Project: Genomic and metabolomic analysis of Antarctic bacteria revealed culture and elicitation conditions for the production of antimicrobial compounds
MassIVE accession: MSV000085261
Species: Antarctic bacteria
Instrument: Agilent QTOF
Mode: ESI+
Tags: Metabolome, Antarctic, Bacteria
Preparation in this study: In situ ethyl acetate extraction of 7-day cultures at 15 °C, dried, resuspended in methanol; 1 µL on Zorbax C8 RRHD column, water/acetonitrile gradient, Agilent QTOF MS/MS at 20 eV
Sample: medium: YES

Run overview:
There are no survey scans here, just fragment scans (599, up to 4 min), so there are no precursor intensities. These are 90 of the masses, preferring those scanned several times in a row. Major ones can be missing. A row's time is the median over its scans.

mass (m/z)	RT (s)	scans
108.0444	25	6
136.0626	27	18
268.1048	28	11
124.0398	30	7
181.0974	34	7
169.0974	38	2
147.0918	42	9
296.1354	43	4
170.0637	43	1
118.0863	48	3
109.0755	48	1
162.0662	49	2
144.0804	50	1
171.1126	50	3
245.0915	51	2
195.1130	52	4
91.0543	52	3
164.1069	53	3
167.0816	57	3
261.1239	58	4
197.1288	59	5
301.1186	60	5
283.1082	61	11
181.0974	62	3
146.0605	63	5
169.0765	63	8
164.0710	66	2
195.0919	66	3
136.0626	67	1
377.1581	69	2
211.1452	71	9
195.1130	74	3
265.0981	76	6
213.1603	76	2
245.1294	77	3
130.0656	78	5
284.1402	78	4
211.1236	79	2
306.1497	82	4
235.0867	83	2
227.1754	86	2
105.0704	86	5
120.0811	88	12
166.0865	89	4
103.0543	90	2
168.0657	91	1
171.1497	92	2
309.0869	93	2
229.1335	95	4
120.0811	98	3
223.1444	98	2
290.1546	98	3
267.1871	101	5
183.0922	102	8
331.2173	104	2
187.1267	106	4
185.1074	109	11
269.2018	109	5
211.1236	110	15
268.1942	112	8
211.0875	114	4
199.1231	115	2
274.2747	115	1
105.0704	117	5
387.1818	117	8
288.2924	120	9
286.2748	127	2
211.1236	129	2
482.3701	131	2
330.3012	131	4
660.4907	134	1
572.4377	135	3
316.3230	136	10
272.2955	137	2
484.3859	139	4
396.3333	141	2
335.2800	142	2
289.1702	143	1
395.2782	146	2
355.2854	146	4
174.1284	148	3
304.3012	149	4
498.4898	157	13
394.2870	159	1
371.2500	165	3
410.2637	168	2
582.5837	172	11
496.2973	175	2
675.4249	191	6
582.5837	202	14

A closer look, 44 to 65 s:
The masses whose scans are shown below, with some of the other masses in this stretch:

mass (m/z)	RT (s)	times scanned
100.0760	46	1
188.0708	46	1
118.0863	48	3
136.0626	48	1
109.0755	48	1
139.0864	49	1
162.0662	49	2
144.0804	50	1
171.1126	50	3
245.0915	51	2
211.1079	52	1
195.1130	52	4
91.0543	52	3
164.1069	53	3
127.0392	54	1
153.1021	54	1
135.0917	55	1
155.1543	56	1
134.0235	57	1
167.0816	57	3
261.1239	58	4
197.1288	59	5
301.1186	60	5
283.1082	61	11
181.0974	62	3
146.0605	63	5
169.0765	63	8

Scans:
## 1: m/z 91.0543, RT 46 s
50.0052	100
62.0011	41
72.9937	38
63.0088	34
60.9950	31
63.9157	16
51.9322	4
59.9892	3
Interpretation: Best ion formula, uncertain: C7H7+. A better scan would help confirm this. Much of the strong signal is not assigned to this ion.

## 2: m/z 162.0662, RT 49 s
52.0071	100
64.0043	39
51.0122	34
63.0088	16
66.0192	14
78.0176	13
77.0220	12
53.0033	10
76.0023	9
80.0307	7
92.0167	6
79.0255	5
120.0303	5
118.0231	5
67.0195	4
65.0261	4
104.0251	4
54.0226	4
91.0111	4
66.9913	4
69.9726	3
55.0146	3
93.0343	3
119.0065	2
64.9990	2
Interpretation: Best ion formula, uncertain: C8H8N3O+. A better scan would help confirm this.

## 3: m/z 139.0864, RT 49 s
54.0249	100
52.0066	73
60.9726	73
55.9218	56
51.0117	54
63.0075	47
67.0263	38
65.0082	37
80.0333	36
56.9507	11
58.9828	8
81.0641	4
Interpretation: Ion formula C7H11N2O+; adduct and structure open. A better scan would help confirm this. Much of the strong signal is not assigned to this ion.

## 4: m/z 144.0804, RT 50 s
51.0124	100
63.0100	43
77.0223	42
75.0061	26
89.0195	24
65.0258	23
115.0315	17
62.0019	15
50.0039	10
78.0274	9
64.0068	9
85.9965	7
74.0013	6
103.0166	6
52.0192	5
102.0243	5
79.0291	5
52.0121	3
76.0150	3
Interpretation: Ion formula C10H10N+; adduct and structure open. A better scan would help confirm this. Much of the strong signal is not assigned to this ion.

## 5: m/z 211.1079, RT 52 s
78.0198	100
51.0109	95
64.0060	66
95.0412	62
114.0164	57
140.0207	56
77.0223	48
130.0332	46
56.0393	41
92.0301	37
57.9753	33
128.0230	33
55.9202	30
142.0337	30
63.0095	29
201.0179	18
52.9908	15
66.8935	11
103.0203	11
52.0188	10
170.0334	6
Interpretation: Best ion formula, uncertain: C10H15N2O3+. A better scan would help confirm this.

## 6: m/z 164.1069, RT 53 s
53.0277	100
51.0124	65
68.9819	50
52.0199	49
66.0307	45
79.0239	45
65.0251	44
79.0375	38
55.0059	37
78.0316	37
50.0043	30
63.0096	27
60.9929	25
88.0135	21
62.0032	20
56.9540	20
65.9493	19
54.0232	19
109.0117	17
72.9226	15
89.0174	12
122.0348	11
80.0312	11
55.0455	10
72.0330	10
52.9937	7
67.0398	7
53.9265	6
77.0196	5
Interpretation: Best ion formula, uncertain: C10H14NO+. A better scan would help confirm this. Much of the strong signal is not assigned to this ion.

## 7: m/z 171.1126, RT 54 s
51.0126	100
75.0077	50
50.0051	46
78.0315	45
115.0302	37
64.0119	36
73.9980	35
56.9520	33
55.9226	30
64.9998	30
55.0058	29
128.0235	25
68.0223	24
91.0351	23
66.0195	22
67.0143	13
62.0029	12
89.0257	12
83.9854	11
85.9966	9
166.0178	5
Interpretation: Best ion formula, uncertain: C8H15N2O2+. Much of the strong signal is not assigned to this ion.

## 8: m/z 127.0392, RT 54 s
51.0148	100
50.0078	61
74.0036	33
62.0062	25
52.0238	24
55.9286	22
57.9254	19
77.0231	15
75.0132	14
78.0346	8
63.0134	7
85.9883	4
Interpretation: Best ion formula, uncertain: C6H7O3+. Much of the strong signal is not assigned to this ion.

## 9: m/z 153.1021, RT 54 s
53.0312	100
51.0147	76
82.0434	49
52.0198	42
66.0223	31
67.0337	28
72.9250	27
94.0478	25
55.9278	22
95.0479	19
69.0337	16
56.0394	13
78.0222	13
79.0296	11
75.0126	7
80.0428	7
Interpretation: Best ion formula, uncertain: C8H13N2O+. This ion alone may not settle the call. Much of the strong signal is not assigned to this ion.

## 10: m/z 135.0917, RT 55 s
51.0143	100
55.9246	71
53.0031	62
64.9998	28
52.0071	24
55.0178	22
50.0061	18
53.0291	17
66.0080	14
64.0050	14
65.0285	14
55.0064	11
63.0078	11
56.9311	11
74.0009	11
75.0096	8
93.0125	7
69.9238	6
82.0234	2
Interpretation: Best ion formula, uncertain: C8H11N2+. A better scan would help confirm this. Much of the strong signal is not assigned to this ion.

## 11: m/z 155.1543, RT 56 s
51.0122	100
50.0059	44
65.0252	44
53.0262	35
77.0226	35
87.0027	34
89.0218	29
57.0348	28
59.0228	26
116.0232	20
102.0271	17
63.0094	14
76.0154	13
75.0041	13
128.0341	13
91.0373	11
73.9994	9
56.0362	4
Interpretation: Best ion formula, uncertain: C9H19N2+. A better scan would help confirm this. Much of the strong signal is not assigned to this ion.

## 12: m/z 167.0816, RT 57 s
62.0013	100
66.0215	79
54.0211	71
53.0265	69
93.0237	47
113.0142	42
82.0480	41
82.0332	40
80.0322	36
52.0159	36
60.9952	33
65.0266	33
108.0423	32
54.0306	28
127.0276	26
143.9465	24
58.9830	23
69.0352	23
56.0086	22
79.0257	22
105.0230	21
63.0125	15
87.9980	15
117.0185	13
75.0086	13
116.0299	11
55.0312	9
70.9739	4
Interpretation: Candidate ion formulas, none certain: C8H11N2O2+, score 0.19.

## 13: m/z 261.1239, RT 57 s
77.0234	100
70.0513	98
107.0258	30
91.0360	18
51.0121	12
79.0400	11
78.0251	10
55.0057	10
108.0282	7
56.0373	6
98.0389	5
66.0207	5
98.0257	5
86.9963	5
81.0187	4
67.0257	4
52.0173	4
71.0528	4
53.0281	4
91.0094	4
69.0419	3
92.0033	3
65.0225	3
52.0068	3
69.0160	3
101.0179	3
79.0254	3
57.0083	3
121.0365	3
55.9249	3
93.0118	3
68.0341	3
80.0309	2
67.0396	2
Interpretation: [M+H]+ of C14H16N2O3; a weak lead is cyclo(tyrosyl-prolyl), O=C1NC(Cc2ccc(O)cc2)C(=O)N2CCCC12 or something close to it. (p = 0.67). Class: Carboxylic acids and derivatives. A better scan would help confirm this.
Fragment ions:
- 77.0234 C2H5O3+ (loss of C12H12N2)
- 79.0400 C2H7O3+ (loss of C12H10N2)

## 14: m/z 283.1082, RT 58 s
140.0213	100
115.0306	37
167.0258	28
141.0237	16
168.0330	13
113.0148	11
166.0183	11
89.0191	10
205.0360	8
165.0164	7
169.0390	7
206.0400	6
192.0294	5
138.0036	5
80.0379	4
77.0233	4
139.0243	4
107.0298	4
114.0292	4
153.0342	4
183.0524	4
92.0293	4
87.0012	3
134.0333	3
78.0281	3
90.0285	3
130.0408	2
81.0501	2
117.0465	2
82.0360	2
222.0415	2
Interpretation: Likely formula C16H14N2O3 ([M+H]+, ion C16H15N2O3+). A better scan would help confirm this. (p = 0.89).
Fragment ions:
- 77.0233 C2H5O3+

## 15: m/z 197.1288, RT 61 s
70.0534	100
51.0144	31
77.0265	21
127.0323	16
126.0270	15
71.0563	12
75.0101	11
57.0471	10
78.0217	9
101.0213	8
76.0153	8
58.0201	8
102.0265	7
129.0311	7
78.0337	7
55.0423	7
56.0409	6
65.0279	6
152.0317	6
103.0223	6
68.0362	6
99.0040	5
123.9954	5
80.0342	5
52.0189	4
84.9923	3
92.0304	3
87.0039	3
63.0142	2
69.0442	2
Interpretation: Best ion formula, uncertain: C10H17N2O2+. A better scan would help confirm this. (p = 0.84).
Candidates for C10H16N2O2 [M+H]+, with the chance of each:
- 12% 2-(pyrrolidine-1-carbonyl)pyrrolidine-1-carbaldehyde, O=CN1CCCC1C(=O)N1CCCC1
- 88% something else
Fragment ions:
- 78.0337 C5H4N+ (loss of C5H13NO2)

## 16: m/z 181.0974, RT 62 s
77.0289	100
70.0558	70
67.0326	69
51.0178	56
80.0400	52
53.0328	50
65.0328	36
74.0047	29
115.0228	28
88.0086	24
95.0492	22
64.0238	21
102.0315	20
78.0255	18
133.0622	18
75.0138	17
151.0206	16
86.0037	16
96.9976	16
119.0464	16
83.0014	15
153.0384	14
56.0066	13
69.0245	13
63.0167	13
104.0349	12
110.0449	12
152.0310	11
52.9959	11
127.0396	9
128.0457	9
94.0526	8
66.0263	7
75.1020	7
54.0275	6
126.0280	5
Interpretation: Best ion formula, uncertain: C9H13N2O2+. A better scan would help confirm this. Much of the strong signal is not assigned to this ion.

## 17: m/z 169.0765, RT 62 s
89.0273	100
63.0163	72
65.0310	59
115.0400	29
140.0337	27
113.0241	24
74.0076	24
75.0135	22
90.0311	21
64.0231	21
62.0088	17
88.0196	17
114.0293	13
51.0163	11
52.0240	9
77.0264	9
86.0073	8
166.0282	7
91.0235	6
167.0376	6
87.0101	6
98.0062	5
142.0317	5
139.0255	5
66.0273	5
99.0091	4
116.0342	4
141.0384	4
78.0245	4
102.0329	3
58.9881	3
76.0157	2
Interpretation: Ion formula C11H9N2+; adduct and structure open. A better scan would help confirm this. Much of the strong signal is not assigned to this ion.

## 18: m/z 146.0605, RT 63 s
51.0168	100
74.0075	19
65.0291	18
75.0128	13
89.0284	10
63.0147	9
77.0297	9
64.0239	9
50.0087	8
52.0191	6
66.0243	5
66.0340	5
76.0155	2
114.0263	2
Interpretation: Ion formula C9H8NO+; adduct and structure open. Much of the strong signal is not assigned to this ion.

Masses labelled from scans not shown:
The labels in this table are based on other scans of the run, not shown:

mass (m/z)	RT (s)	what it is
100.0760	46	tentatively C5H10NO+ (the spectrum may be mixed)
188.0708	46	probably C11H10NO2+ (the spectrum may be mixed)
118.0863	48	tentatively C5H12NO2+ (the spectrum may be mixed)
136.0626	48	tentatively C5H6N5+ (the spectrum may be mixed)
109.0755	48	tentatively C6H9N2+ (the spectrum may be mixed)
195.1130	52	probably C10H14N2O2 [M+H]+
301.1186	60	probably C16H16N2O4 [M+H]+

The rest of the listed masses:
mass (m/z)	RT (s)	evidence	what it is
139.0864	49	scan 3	probably C7H11N2O+ (the spectrum may be mixed)
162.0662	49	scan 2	tentatively C8H8N3O+
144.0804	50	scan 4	probably C10H10N+ (the spectrum may be mixed)
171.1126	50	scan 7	tentatively C8H15N2O2+ (the spectrum may be mixed)
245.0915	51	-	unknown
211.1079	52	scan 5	tentatively C10H15N2O3+
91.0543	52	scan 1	tentatively C7H7+ (the spectrum may be mixed)
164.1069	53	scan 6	tentatively C10H14NO+ (the spectrum may be mixed)
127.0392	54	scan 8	tentatively C6H7O3+ (the spectrum may be mixed)
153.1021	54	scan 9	tentatively C8H13N2O+ (the spectrum may be mixed)
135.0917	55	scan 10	tentatively C8H11N2+ (the spectrum may be mixed)
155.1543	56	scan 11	tentatively C9H19N2+ (the spectrum may be mixed)
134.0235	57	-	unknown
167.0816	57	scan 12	unknown
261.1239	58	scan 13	tentatively cyclo(tyrosyl-prolyl) or an isomer, C14H16N2O3 [M+H]+
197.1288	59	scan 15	tentatively C10H17N2O2+
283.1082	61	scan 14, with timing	probably [M+H-H2O]+ of the molecule that gives 301.1186 (C16H16N2O4)
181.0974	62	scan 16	tentatively C9H13N2O2+ (the spectrum may be mixed)
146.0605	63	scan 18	probably C9H8NO+ (the spectrum may be mixed)
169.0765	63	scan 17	probably C11H9N2+ (the spectrum may be mixed)

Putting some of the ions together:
- At 60 s, 2 masses probably come from one molecule, C16H16N2O4: 301.1186 [M+H]+ and 283.1082 [M+H-H2O]+.